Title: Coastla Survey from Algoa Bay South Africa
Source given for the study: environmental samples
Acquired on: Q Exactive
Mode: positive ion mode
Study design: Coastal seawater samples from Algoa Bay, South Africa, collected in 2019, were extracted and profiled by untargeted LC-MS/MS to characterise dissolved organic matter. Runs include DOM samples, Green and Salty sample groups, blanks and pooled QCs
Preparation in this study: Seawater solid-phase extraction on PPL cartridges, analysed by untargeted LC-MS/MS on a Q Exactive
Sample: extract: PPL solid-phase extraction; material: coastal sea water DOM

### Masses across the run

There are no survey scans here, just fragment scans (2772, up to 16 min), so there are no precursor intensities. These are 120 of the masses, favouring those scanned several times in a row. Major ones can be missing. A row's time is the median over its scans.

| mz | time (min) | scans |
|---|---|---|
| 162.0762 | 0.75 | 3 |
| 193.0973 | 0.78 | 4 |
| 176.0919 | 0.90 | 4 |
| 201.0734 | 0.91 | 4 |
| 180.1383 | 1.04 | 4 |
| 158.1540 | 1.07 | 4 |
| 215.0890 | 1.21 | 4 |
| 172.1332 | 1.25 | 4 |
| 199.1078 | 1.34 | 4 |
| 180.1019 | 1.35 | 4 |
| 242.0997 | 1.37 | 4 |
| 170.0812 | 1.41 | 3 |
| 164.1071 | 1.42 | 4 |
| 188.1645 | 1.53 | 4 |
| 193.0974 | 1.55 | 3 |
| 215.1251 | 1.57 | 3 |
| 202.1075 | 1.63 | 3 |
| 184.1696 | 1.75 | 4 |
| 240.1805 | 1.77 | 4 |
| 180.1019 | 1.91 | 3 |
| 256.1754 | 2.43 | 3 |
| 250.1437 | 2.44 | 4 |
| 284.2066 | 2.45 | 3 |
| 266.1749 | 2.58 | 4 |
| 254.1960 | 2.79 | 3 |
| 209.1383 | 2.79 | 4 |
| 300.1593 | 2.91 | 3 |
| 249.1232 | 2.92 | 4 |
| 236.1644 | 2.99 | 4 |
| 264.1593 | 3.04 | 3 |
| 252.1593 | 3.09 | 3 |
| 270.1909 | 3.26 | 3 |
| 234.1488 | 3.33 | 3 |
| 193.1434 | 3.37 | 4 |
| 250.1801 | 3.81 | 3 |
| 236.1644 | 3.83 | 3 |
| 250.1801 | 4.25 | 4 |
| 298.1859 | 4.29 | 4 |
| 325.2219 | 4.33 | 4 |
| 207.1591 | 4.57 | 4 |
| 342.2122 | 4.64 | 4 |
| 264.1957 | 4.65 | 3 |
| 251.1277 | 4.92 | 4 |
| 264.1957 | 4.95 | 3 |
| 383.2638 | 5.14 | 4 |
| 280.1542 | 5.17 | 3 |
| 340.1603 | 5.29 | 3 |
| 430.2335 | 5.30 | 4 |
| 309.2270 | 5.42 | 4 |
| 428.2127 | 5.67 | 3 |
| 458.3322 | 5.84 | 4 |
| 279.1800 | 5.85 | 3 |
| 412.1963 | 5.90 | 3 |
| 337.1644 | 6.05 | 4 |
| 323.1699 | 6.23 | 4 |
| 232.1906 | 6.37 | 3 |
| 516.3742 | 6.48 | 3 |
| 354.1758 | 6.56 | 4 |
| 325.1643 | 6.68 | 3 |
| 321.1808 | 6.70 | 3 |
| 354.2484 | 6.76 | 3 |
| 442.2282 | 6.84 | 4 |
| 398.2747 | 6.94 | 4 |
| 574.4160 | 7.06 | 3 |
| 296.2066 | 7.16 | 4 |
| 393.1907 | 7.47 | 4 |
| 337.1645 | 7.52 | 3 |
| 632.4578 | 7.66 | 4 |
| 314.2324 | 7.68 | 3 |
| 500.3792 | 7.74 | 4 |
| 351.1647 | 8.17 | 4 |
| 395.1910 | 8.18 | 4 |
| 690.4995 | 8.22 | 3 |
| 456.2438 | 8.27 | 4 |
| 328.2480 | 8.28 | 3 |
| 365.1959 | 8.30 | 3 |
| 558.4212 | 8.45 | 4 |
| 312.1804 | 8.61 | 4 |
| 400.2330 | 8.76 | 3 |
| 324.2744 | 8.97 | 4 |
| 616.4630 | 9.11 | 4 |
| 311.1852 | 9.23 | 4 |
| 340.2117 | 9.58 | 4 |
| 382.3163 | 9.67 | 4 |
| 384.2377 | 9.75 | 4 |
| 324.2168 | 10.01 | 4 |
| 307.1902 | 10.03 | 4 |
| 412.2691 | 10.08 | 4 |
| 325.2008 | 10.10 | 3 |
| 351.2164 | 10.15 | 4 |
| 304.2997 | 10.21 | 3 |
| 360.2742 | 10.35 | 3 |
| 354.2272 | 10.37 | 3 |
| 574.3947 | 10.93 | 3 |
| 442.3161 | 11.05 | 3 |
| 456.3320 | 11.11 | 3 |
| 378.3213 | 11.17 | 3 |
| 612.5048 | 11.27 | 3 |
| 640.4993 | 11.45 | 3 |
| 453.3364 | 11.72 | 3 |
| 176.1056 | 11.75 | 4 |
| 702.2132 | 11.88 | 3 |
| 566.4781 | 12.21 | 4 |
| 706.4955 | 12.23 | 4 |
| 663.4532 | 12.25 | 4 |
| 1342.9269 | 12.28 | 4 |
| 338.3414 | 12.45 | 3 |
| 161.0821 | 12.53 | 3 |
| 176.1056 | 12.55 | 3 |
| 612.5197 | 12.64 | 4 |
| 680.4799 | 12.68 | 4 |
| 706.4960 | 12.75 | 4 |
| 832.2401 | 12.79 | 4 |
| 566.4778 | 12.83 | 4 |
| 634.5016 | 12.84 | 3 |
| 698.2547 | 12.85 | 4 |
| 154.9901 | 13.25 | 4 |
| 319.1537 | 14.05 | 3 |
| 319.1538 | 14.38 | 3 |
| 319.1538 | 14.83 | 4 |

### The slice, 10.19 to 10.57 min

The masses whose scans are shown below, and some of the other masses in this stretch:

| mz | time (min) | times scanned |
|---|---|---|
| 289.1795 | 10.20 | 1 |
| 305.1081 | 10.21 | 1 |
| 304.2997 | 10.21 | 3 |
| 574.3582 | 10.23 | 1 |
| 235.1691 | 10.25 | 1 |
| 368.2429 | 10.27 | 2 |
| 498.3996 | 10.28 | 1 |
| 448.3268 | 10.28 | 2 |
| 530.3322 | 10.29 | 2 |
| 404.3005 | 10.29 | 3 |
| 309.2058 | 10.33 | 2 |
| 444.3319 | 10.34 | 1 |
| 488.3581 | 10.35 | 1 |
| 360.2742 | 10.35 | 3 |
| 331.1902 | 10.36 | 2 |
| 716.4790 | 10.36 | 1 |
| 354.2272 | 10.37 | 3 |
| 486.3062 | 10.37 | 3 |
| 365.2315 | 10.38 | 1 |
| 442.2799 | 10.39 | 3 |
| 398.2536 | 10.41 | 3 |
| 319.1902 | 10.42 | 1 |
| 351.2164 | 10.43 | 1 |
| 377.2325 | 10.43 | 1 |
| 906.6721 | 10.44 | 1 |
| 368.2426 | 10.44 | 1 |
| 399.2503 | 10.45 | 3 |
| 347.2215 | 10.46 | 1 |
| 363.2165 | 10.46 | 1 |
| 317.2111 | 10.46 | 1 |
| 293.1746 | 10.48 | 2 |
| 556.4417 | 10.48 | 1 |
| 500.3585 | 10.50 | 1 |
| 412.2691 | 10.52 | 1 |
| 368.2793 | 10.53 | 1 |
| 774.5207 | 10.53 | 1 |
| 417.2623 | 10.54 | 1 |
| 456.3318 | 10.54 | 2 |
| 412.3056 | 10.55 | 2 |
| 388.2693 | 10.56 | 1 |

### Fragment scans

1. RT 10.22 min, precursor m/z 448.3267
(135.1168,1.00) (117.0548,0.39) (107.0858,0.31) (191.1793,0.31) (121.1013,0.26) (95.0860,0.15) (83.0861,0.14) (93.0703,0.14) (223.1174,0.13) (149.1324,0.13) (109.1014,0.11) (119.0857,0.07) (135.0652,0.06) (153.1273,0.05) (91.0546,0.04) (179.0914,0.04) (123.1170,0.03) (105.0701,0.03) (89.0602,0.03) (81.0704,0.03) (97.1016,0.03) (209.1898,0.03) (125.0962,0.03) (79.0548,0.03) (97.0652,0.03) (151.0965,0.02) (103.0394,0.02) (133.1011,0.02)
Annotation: Likely formula C23H42O7 ([M+NH4]+, ion C23H46NO7+).
Annotated peaks: 223.1174 = C9H19O6+ | 191.1793 = C14H23+ | 153.1273 = C10H17O+ | 149.1324 = C11H17+ | 135.1168 = C10H15+ | 119.0857 = C9H11+ | 117.0548 = C5H9O3+ | 109.1014 = C8H13+ | 107.0858 = C8H11+ | 95.0860 = C7H11+ | 93.0703 = C7H9+ | 83.0861 = C6H11+

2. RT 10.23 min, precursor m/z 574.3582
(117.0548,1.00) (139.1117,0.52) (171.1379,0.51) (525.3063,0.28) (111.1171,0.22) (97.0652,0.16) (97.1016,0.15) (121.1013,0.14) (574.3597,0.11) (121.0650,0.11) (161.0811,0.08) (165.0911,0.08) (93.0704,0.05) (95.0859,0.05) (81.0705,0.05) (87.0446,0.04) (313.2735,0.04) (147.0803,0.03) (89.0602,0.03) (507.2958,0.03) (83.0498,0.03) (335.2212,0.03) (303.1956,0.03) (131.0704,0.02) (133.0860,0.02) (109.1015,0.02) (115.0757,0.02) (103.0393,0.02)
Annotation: Likely formula C29H48O10 ([M+NH4]+, ion C29H52NO10+).
Annotated peaks: 574.3597 = precursor | 525.3063 = C28H45O9+ | 313.2735 = C19H37O3+ | 171.1379 = C10H19O2+ | 165.0911 = C10H13O2+ | 161.0811 = C7H13O4+ | 139.1117 = C9H15O+ | 121.0650 = C8H9O+ | 117.0548 = C5H9O3+ | 111.1171 = C8H15+ | 97.1016 = C7H13+ | 97.0652 = C6H9O+ | 95.0859 = C7H11+ | 93.0704 = C7H9+ | 87.0446 = C4H7O2+ | 81.0705 = C6H9+

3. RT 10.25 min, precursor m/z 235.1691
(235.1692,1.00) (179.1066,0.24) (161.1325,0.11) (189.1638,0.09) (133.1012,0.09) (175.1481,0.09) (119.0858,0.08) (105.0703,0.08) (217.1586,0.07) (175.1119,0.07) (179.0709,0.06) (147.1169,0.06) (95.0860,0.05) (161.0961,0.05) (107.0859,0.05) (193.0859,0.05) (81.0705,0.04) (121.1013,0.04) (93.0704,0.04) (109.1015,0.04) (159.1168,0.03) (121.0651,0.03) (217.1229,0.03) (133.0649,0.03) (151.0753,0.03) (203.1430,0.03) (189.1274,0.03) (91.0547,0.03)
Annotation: Ion formula C15H23O2+; adduct and structure open.
Annotated peaks: 235.1692 = precursor | 217.1586 = C15H21O+ (H2O lost) | 203.1430 = C14H19O+ (CH4O lost) | 189.1638 = C14H21+ (CH2O2 lost) | 189.1274 = C13H17O+ (C2H6O lost) | 179.1066 = C11H15O2+ (C4H8 lost) | 175.1481 = C13H19+ (C2H4O2 lost) | 175.1119 = C12H15O+ (C3H8O lost) | 161.1325 = C12H17+ (C3H6O2 lost) | 161.0961 = C11H13O+ (C4H10O lost) | 159.1168 = C12H15+ (C3H8O2 lost) | 151.0753 = C9H11O2+ (C6H12 lost) | 147.1169 = C11H15+ (C4H8O2 lost) | 133.0649 = C9H9O+ (C6H14O lost) | 121.0651 = C8H9O+ (C7H14O lost) | 119.0858 = C9H11+ (C6H12O2 lost) | 109.1015 = C8H13+ (C7H10O2 lost) | 107.0859 = C8H11+ (C7H12O2 lost) | 105.0703 = C8H9+ (C7H14O2 lost) | 95.0860 = C7H11+ (C8H12O2 lost) | 93.0704 = C7H9+ (C8H14O2 lost) | 91.0547 = C7H7+ (C8H16O2 lost) | 81.0705 = C6H9+ (C9H14O2 lost)

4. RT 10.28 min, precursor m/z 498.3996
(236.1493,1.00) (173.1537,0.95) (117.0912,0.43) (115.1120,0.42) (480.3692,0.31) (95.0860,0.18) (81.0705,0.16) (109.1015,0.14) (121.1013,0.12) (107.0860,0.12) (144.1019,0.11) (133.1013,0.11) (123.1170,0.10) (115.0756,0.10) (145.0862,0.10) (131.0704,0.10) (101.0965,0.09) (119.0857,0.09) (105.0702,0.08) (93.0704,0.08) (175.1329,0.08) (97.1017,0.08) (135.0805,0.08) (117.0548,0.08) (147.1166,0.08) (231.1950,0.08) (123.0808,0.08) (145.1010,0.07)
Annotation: Ion formula C25H56NO8+; adduct and structure open. Class: Organooxygen compounds.
Annotated peaks: 236.1493 = C10H22NO5+ | 231.1950 = C13H27O3+ | 175.1329 = C9H19O3+ | 173.1537 = C10H21O2+ | 147.1166 = C11H15+ | 131.0704 = C6H11O3+ | 123.1170 = C9H15+ | 123.0808 = C8H11O+ | 119.0857 = C9H11+ | 117.0912 = C6H13O2+ | 117.0548 = C5H9O3+ | 115.1120 = C7H15O+ | 115.0756 = C6H11O2+ | 109.1015 = C8H13+ | 107.0860 = C8H11+ | 105.0702 = C8H9+ | 101.0965 = C6H13O+ | 97.1017 = C7H13+ | 95.0860 = C7H11+ | 93.0704 = C7H9+ | 81.0705 = C6H9+

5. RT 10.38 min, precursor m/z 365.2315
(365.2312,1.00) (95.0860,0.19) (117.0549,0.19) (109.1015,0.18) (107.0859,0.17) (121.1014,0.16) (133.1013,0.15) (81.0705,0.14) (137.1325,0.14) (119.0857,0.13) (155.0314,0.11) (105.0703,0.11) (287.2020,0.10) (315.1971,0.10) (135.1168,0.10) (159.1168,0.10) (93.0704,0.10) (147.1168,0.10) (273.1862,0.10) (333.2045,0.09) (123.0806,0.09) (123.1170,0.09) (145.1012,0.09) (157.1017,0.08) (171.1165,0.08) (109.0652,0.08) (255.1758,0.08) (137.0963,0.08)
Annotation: Ion formula C21H33O5+; adduct and structure open. Another ion of the same compound would help confirm this.
Annotated peaks: 365.2312 = precursor | 171.1165 = C13H15+ (C8H18O5 lost) | 159.1168 = C12H15+ | 157.1017 = C12H13+ | 147.1168 = C11H15+ | 137.1325 = C10H17+ | 137.0963 = C9H13O+ | 135.1168 = C10H15+ | 123.1170 = C9H15+ | 123.0806 = C8H11O+ | 119.0857 = C9H11+ | 117.0549 = C5H9O3+ | 109.1015 = C8H13+ | 109.0652 = C7H9O+ | 107.0859 = C8H11+ | 105.0703 = C8H9+ | 95.0860 = C7H11+ | 93.0704 = C7H9+ | 81.0705 = C6H9+

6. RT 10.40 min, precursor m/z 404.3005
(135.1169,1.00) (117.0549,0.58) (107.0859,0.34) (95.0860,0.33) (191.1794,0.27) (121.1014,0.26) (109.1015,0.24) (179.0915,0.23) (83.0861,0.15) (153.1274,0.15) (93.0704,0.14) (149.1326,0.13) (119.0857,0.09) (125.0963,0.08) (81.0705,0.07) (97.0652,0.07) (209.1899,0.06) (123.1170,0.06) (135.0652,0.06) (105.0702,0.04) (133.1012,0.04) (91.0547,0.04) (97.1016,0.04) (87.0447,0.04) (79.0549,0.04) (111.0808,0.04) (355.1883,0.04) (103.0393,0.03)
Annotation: Likely formula C21H38O6 ([M+NH4]+, ion C21H42NO6+).
Annotated peaks: 209.1899 = C14H25O+ (C7H17NO5 lost) | 191.1794 = C14H23+ | 179.0915 = C7H15O5+ | 153.1274 = C10H17O+ | 149.1326 = C11H17+ | 135.1169 = C10H15+ | 125.0963 = C8H13O+ | 123.1170 = C9H15+ | 119.0857 = C9H11+ | 117.0549 = C5H9O3+ | 109.1015 = C8H13+ | 107.0859 = C8H11+ | 105.0702 = C8H9+ | 97.0652 = C6H9O+ | 95.0860 = C7H11+ | 93.0704 = C7H9+ | 91.0547 = C7H7+ | 83.0861 = C6H11+ | 81.0705 = C6H9+

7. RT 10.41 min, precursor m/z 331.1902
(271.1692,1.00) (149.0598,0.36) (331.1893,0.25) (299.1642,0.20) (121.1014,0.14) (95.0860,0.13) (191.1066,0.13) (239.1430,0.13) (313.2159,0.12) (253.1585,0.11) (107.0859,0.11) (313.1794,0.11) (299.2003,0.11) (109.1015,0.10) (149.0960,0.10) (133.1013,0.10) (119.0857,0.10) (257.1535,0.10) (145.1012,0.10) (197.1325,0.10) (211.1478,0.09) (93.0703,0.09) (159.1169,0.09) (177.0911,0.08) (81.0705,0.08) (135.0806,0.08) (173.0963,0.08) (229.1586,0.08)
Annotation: Ion formula C20H27O4+; adduct and structure open.
Annotated peaks: 331.1893 = precursor | 313.1794 = C20H25O3+ (H2O lost) | 299.1642 = C19H23O3+ (CH4O lost) | 271.1692 = C18H23O2+ (C2H4O2 lost) | 257.1535 = C17H21O2+ (C3H6O2 lost) | 253.1585 = C18H21O+ (C2H6O3 lost) | 239.1430 = C17H19O+ (C3H8O3 lost) | 229.1586 = C16H21O+ (C4H6O3 lost) | 211.1478 = C16H19+ (C4H8O4 lost) | 197.1325 = C15H17+ (C5H10O4 lost) | 191.1066 = C12H15O2+ (C8H12O2 lost) | 177.0911 = C11H13O2+ (C9H14O2 lost) | 173.0963 = C12H13O+ (C8H14O3 lost) | 159.1169 = C12H15+ (C8H12O4 lost) | 149.0960 = C10H13O+ (C10H14O3 lost) | 149.0598 = C9H9O2+ (C11H18O2 lost) | 119.0857 = C9H11+ | 109.1015 = C8H13+ | 107.0859 = C8H11+ | 95.0860 = C7H11+ | 93.0703 = C7H9+ | 81.0705 = C6H9+

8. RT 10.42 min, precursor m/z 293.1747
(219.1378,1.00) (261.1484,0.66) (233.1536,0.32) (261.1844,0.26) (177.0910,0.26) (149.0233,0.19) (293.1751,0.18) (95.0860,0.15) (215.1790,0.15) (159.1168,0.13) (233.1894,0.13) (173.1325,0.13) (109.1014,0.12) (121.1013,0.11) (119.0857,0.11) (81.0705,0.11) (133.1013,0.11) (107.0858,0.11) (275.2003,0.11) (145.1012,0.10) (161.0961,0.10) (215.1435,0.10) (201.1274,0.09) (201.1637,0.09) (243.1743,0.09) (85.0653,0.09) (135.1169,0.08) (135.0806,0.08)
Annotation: Ion formula C17H25O4+; adduct and structure open.
Annotated peaks: 293.1751 = precursor | 261.1484 = C16H21O3+ (CH4O lost) | 233.1536 = C15H21O2+ (C2H4O2 lost) | 219.1378 = C14H19O2+ (C3H6O2 lost) | 215.1790 = C16H23+ (CH2O4 lost) | 215.1435 = C15H19O+ (C2H6O3 lost) | 201.1637 = C15H21+ (C2H4O4 lost) | 201.1274 = C14H17O+ (C3H8O3 lost) | 177.0910 = C11H13O2+ (C6H12O2 lost) | 173.1325 = C13H17+ (C4H8O4 lost) | 161.0961 = C11H13O+ (C6H12O3 lost) | 159.1168 = C12H15+ (C5H10O4 lost) | 149.0233 = C8H5O3+ (C9H20O lost) | 135.1169 = C10H15+ (C7H10O4 lost) | 119.0857 = C9H11+ (C8H14O4 lost) | 109.1014 = C8H13+ (C9H12O4 lost) | 107.0858 = C8H11+ (C9H14O4 lost) | 95.0860 = C7H11+ (C10H14O4 lost) | 85.0653 = C5H9O+ | 81.0705 = C6H9+

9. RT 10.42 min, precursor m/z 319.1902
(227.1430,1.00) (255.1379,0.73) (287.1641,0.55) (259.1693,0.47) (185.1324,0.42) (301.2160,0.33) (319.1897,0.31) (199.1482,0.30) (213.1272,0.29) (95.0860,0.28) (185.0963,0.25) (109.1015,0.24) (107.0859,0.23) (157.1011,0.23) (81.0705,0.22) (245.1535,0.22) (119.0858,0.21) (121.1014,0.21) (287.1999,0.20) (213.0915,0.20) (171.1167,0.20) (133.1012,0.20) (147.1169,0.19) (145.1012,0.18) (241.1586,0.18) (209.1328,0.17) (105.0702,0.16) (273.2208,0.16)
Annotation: Ion formula C19H27O4+; adduct and structure open.
Annotated peaks: 319.1897 = precursor | 287.1641 = C18H23O3+ (CH4O lost) | 259.1693 = C17H23O2+ (C2H4O2 lost) | 255.1379 = C17H19O2+ | 245.1535 = C16H21O2+ (C3H6O2 lost) | 241.1586 = C17H21O+ (C2H6O3 lost) | 227.1430 = C16H19O+ (C3H8O3 lost) | 213.1272 = C15H17O+ (C4H10O3 lost) | 209.1328 = C16H17+ | 199.1482 = C15H19+ (C4H8O4 lost) | 185.1324 = C14H17+ (C5H10O4 lost) | 185.0963 = C13H13O+ (C6H14O3 lost) | 171.1167 = C13H15+ (C6H12O4 lost) | 157.1011 = C12H13+ (C7H14O4 lost) | 147.1169 = C11H15+ (C8H12O4 lost) | 119.0858 = C9H11+ | 109.1015 = C8H13+ | 107.0859 = C8H11+ | 105.0702 = C8H9+ | 95.0860 = C7H11+ | 81.0705 = C6H9+

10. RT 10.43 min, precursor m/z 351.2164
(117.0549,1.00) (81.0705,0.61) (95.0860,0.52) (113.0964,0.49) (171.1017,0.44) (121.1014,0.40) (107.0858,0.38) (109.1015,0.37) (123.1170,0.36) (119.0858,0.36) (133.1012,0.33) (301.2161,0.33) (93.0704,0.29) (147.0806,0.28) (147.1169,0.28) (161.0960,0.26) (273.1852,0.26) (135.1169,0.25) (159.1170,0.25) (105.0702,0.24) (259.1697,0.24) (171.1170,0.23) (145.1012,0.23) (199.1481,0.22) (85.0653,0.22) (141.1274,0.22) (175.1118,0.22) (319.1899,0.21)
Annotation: Ion formula C20H31O5+; adduct and structure open.
Annotated peaks: 319.1899 = C19H27O4+ (CH4O lost) | 273.1852 = C18H25O2+ (C2H6O3 lost) | 259.1697 = C17H23O2+ (C3H8O3 lost) | 199.1481 = C15H19+ (C5H12O5 lost) | 175.1118 = C12H15O+ (C8H16O4 lost) | 171.1170 = C13H15+ (C7H16O5 lost) | 171.1017 = C9H15O3+ (C11H16O2 lost) | 161.0960 = C11H13O+ (C9H18O4 lost) | 159.1170 = C12H15+ (C8H16O5 lost) | 147.1169 = C11H15+ | 147.0806 = C10H11O+ | 141.1274 = C9H17O+ | 135.1169 = C10H15+ | 123.1170 = C9H15+ | 119.0858 = C9H11+ | 117.0549 = C5H9O3+ | 113.0964 = C7H13O+ | 109.1015 = C8H13+ | 107.0858 = C8H11+ | 105.0702 = C8H9+ | 95.0860 = C7H11+ | 93.0704 = C7H9+ | 85.0653 = C5H9O+ | 81.0705 = C6H9+

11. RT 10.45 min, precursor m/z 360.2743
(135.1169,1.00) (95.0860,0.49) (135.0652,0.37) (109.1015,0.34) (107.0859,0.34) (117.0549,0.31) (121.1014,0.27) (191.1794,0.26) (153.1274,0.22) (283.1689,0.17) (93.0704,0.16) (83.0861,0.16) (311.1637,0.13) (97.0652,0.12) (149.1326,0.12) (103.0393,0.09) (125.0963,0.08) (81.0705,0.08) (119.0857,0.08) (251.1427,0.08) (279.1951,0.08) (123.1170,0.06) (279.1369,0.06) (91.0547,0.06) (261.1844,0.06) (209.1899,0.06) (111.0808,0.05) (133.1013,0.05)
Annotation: Likely formula C19H34O5 ([M+NH4]+, ion C19H38NO5+).
Annotated peaks: 279.1951 = C17H27O3+ | 261.1844 = C17H25O2+ | 209.1899 = C14H25O+ (C5H13NO4 lost) | 191.1794 = C14H23+ | 153.1274 = C10H17O+ | 149.1326 = C11H17+ | 135.1169 = C10H15+ | 125.0963 = C8H13O+ | 123.1170 = C9H15+ | 119.0857 = C9H11+ | 117.0549 = C5H9O3+ | 111.0808 = C7H11O+ | 109.1015 = C8H13+ | 107.0859 = C8H11+ | 103.0393 = C4H7O3+ | 97.0652 = C6H9O+ | 95.0860 = C7H11+ | 93.0704 = C7H9+ | 91.0547 = C7H7+ | 83.0861 = C6H11+ | 81.0705 = C6H9+

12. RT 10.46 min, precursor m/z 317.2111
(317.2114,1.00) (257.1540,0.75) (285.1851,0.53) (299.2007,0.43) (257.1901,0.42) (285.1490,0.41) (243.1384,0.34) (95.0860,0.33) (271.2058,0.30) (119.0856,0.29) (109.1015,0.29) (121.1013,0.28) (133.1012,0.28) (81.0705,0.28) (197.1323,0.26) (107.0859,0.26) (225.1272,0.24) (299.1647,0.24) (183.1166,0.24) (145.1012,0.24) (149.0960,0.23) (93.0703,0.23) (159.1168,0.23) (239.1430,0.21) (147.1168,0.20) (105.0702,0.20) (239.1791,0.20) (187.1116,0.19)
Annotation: Ion formula C20H29O3+; adduct and structure open.
Annotated peaks: 317.2114 = precursor | 299.2007 = C20H27O2+ (H2O lost) | 285.1851 = C19H25O2+ (CH4O lost) | 271.2058 = C19H27O+ (CH2O2 lost) | 257.1901 = C18H25O+ (C2H4O2 lost) | 257.1540 = C17H21O2+ (C3H8O lost) | 243.1384 = C16H19O2+ (C4H10O lost) | 239.1791 = C18H23+ (C2H6O3 lost) | 239.1430 = C17H19O+ | 197.1323 = C15H17+ (C5H12O3 lost) | 187.1116 = C13H15O+ (C7H14O2 lost) | 183.1166 = C14H15+ (C6H14O3 lost) | 159.1168 = C12H15+ (C8H14O3 lost) | 149.0960 = C10H13O+ (C10H16O2 lost) | 147.1168 = C11H15+ (C9H14O3 lost) | 119.0856 = C9H11+ (C11H18O3 lost) | 109.1015 = C8H13+ | 107.0859 = C8H11+ | 105.0702 = C8H9+ | 95.0860 = C7H11+ | 93.0703 = C7H9+ | 81.0705 = C6H9+

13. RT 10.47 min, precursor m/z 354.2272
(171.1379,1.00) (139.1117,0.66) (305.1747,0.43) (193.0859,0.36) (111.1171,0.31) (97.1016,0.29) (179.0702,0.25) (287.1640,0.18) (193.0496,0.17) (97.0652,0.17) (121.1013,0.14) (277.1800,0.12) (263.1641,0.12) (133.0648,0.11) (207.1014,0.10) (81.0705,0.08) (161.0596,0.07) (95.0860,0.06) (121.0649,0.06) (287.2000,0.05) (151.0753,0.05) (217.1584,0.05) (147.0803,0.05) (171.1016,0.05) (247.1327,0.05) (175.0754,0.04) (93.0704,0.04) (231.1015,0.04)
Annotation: Likely formula C19H28O5 ([M+NH4]+, ion C19H32NO5+).
Annotated peaks: 305.1747 = C18H25O4+ | 287.1640 = C18H23O3+ | 277.1800 = C17H25O3+ (C2H7NO2 lost) | 263.1641 = C16H23O3+ (C3H9NO2 lost) | 217.1584 = C15H21O+ (C4H11NO4 lost) | 207.1014 = C12H15O3+ (C7H17NO2 lost) | 193.0859 = C11H13O3+ (C8H19NO2 lost) | 193.0496 = C10H9O4+ | 179.0702 = C10H11O3+ (C9H21NO2 lost) | 175.0754 = C11H11O2+ | 171.1379 = C10H19O2+ (C9H13NO3 lost) | 171.1016 = C9H15O3+ (C10H17NO2 lost) | 161.0596 = C10H9O2+ | 151.0753 = C9H11O2+ | 147.0803 = C10H11O+ | 139.1117 = C9H15O+ | 133.0648 = C9H9O+ | 121.0649 = C8H9O+ | 111.1171 = C8H15+ | 97.1016 = C7H13+ | 97.0652 = C6H9O+ | 95.0860 = C7H11+ | 81.0705 = C6H9+

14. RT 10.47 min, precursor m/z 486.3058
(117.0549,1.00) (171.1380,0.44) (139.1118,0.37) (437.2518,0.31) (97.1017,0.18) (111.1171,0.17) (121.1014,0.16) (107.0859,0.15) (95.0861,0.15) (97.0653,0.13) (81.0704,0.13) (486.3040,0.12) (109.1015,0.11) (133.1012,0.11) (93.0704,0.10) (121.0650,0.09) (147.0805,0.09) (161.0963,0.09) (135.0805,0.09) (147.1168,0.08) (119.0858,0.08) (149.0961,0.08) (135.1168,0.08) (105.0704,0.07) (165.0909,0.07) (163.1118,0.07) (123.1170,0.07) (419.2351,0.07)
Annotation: Likely formula C25H40O8 ([M+NH4]+, ion C25H44NO8+).
Annotated peaks: 486.3040 = precursor | 171.1380 = C10H19O2+ | 165.0909 = C10H13O2+ | 163.1118 = C11H15O+ | 161.0963 = C11H13O+ | 149.0961 = C10H13O+ | 147.1168 = C11H15+ | 147.0805 = C10H11O+ | 139.1118 = C9H15O+ | 135.1168 = C10H15+ | 123.1170 = C9H15+ | 121.0650 = C8H9O+ | 119.0858 = C9H11+ | 117.0549 = C5H9O3+ | 111.1171 = C8H15+ | 109.1015 = C8H13+ | 107.0859 = C8H11+ | 105.0704 = C8H9+ | 97.1017 = C7H13+ | 97.0653 = C6H9O+ | 95.0861 = C7H11+ | 93.0704 = C7H9+ | 81.0704 = C6H9+

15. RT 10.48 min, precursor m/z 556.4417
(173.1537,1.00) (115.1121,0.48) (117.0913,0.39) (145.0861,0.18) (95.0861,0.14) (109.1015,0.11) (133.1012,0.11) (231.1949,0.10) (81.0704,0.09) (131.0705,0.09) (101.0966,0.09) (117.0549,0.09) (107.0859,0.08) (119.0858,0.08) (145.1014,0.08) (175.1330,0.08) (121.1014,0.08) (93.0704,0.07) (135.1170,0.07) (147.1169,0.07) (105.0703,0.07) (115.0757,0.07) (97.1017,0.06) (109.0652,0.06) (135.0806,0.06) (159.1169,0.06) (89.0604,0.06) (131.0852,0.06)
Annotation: Likely formula C28H58O9 ([M+NH4]+, ion C28H62NO9+). Class: Organooxygen compounds. A better scan would help confirm this.
Annotated peaks: 231.1949 = C13H27O3+ | 175.1330 = C9H19O3+ | 173.1537 = C10H21O2+ | 159.1169 = C12H15+ | 147.1169 = C11H15+ | 135.1170 = C10H15+ | 131.0852 = C10H11+ | 131.0705 = C6H11O3+ | 119.0858 = C9H11+ | 117.0913 = C6H13O2+ | 117.0549 = C5H9O3+ | 115.1121 = C7H15O+ | 115.0757 = C6H11O2+ | 109.1015 = C8H13+ | 109.0652 = C7H9O+ | 107.0859 = C8H11+ | 105.0703 = C8H9+ | 101.0966 = C6H13O+ | 97.1017 = C7H13+ | 95.0861 = C7H11+ | 93.0704 = C7H9+ | 89.0604 = C4H9O2+ | 81.0704 = C6H9+
Chance of each structure for C28H58O9 [M+NH4]+: CCCCOCC(C)OCC(C)OCC(C)OCC(C)OCC(C)OCC(C)OCC(C)OCC(C)O, p=0.24 | CCCCOC(C)COC(C)COC(C)COC(C)COC(C)COC(C)COC(C)COC(C)CO, p=0.06 | other, p=0.70

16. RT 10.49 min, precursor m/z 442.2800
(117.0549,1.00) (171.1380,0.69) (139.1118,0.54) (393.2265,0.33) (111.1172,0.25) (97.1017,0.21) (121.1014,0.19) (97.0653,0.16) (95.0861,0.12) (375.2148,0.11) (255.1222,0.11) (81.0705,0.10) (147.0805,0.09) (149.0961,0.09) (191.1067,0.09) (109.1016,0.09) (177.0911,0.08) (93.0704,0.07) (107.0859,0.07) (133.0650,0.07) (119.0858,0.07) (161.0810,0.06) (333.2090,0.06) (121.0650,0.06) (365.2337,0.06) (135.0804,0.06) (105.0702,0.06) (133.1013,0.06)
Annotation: Likely formula C23H36O7 ([M+NH4]+, ion C23H40NO7+).
Annotated peaks: 393.2265 = C22H33O6+ | 255.1222 = C13H19O5+ (C10H21NO2 lost) | 191.1067 = C12H15O2+ | 177.0911 = C11H13O2+ | 171.1380 = C10H19O2+ | 161.0810 = C7H13O4+ | 149.0961 = C10H13O+ | 147.0805 = C10H11O+ | 139.1118 = C9H15O+ | 133.0650 = C9H9O+ | 121.0650 = C8H9O+ | 119.0858 = C9H11+ | 117.0549 = C5H9O3+ | 111.1172 = C8H15+ | 109.1016 = C8H13+ | 107.0859 = C8H11+ | 105.0702 = C8H9+ | 97.1017 = C7H13+ | 97.0653 = C6H9O+ | 95.0861 = C7H11+ | 93.0704 = C7H9+ | 81.0705 = C6H9+

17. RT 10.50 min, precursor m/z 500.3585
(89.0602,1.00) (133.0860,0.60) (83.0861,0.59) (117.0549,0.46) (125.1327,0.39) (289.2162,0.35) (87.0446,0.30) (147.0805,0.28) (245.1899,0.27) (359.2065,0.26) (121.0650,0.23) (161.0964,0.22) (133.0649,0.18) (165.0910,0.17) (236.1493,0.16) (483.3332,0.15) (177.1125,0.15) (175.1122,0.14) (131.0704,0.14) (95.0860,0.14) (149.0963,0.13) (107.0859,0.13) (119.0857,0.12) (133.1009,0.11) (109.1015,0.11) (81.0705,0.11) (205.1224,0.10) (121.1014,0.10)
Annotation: Likely formula C27H46O7 ([M+NH4]+, ion C27H50NO7+). Class: Benzene and substituted derivatives.
Annotated peaks: 483.3332 = C27H47O7+ (NH3 lost) | 359.2065 = C18H31O7+ (C9H19N lost) | 245.1899 = C17H25O+ | 236.1493 = C10H22NO5+ | 205.1224 = C13H17O2+ | 175.1122 = C12H15O+ | 165.0910 = C10H13O2+ | 161.0964 = C11H13O+ | 149.0963 = C10H13O+ | 147.0805 = C10H11O+ | 133.0649 = C9H9O+ | 131.0704 = C6H11O3+ | 125.1327 = C9H17+ | 121.0650 = C8H9O+ | 119.0857 = C9H11+ | 117.0549 = C5H9O3+ | 109.1015 = C8H13+ | 107.0859 = C8H11+ | 95.0860 = C7H11+ | 87.0446 = C4H7O2+ | 83.0861 = C6H11+ | 81.0705 = C6H9+

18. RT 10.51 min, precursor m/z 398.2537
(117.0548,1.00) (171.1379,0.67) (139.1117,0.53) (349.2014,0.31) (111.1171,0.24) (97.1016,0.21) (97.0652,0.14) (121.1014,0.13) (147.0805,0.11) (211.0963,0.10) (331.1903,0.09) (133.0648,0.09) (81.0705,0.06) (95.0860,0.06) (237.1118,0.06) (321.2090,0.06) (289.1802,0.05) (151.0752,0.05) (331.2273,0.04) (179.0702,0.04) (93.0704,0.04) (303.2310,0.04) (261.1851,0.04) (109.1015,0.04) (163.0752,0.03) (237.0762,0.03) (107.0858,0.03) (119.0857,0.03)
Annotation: Likely formula C21H32O6 ([M+NH4]+, ion C21H36NO6+).
Annotated peaks: 349.2014 = C20H29O5+ | 331.1903 = C20H27O4+ | 289.1802 = C18H25O3+ | 237.1118 = C13H17O4+ (C8H19NO2 lost) | 211.0963 = C11H15O4+ (C10H21NO2 lost) | 179.0702 = C10H11O3+ | 171.1379 = C10H19O2+ | 151.0752 = C9H11O2+ | 147.0805 = C10H11O+ | 139.1117 = C9H15O+ | 133.0648 = C9H9O+ | 117.0548 = C5H9O3+ | 111.1171 = C8H15+ | 97.1016 = C7H13+ | 97.0652 = C6H9O+ | 95.0860 = C7H11+ | 93.0704 = C7H9+ | 81.0705 = C6H9+

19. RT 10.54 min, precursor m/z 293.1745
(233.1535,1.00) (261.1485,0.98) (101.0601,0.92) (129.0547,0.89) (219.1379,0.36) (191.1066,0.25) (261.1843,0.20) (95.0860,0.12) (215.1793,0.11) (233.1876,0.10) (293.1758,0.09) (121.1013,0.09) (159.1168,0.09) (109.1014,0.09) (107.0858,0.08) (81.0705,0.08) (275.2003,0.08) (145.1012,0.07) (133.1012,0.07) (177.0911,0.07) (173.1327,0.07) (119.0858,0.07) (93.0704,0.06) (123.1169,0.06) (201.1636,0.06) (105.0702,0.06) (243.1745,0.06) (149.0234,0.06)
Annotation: Likely formula C17H24O4 ([M+H]+, ion C17H25O4+).
Annotated peaks: 293.1758 = precursor | 261.1485 = C16H21O3+ (CH4O lost) | 233.1535 = C15H21O2+ (C2H4O2 lost) | 219.1379 = C14H19O2+ (C3H6O2 lost) | 215.1793 = C16H23+ (CH2O4 lost) | 201.1636 = C15H21+ (C2H4O4 lost) | 191.1066 = C12H15O2+ (C5H10O2 lost) | 177.0911 = C11H13O2+ (C6H12O2 lost) | 173.1327 = C13H17+ (C4H8O4 lost) | 159.1168 = C12H15+ (C5H10O4 lost) | 149.0234 = C8H5O3+ (C9H20O lost) | 129.0547 = C6H9O3+ (C11H16O lost) | 123.1169 = C9H15+ (C8H10O4 lost) | 119.0858 = C9H11+ (C8H14O4 lost) | 109.1014 = C8H13+ (C9H12O4 lost) | 107.0858 = C8H11+ (C9H14O4 lost) | 105.0702 = C8H9+ (C9H16O4 lost) | 101.0601 = C5H9O2+ (C12H16O2 lost) | 95.0860 = C7H11+ (C10H14O4 lost) | 93.0704 = C7H9+ | 81.0705 = C6H9+
Chance of each structure for C17H24O4 [M+H]+: COC(=O)CCCC(=O)c1cc(C(C)C)c(OC)cc1C, p=0.11 | methyl 5-(4-ethoxy-2,3,6-trimethylphenyl)-5-oxopentanoate, CCOc1cc(C)c(C(=O)CCCC(=O)OC)c(C)c1C, p=0.06 | other, p=0.83

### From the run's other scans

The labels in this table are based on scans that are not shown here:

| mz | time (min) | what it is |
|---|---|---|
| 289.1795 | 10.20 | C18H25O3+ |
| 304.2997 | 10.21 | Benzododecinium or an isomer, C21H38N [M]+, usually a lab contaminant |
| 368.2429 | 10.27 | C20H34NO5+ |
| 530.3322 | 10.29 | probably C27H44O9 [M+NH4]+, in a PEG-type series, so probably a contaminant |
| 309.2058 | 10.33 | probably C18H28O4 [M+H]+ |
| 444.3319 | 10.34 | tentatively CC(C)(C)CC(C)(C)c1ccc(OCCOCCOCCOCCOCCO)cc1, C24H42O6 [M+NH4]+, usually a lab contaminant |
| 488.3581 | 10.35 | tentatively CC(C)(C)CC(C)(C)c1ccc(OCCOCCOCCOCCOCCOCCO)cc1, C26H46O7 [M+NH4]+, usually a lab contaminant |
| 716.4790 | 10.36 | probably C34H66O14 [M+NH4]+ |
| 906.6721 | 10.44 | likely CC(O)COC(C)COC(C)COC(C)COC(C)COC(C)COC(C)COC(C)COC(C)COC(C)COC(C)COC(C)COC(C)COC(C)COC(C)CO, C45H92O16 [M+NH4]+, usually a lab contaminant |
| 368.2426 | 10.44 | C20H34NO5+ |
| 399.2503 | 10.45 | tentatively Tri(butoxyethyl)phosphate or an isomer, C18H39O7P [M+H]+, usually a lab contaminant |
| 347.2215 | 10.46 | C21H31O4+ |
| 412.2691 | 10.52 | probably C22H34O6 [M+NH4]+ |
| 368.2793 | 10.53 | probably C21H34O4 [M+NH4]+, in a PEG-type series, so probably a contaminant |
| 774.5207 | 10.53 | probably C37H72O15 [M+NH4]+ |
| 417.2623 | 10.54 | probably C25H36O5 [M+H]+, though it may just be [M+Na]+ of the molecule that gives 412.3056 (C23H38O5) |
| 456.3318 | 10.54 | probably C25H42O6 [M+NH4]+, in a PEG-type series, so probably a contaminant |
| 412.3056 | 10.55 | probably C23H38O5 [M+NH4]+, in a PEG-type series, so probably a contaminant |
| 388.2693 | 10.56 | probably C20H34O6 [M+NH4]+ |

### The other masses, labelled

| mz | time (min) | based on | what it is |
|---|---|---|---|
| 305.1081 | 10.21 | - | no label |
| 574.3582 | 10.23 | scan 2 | probably C29H48O10 [M+NH4]+, in a PEG-type series, so probably a contaminant |
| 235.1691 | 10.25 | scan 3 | C15H23O2+ |
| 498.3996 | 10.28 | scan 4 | C25H56NO8+ |
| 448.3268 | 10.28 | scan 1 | probably C23H42O7 [M+NH4]+ |
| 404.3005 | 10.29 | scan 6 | probably C21H38O6 [M+NH4]+ |
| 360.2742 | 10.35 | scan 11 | probably C19H34O5 [M+NH4]+ |
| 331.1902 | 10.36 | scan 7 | C20H27O4+ |
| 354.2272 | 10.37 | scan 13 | probably C19H28O5 [M+NH4]+, in a PEG-type series, so probably a contaminant |
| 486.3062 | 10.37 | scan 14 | probably C25H40O8 [M+NH4]+, in a PEG-type series, so probably a contaminant |
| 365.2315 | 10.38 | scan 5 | probably C21H33O5+ |
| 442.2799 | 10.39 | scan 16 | probably C23H36O7 [M+NH4]+, in a PEG-type series, so probably a contaminant |
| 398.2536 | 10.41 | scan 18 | probably C21H32O6 [M+NH4]+, in a PEG-type series, so probably a contaminant |
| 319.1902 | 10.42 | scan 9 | C19H27O4+ |
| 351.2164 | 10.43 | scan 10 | C20H31O5+ |
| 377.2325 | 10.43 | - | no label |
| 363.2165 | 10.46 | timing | probably [M+H-H2O]+ of the molecule that gives 398.2536 (C21H32O6), in a PEG-type series, so probably a contaminant |
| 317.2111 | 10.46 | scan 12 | C20H29O3+ |
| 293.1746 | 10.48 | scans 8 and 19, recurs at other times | probably C17H24O4 [M+H]+ (perhaps background, or a peak's tail) |
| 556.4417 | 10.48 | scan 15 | probably C28H58O9 [M+NH4]+ |
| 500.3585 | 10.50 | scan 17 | probably C27H46O7 [M+NH4]+, in a PEG-type series, so probably a contaminant |

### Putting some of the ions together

- At 10.41 min, 2 masses probably come from one molecule, C21H32O6, in a PEG-type series, so probably a contaminant: 398.2536 [M+NH4]+ and 363.2165 [M+H-H2O]+.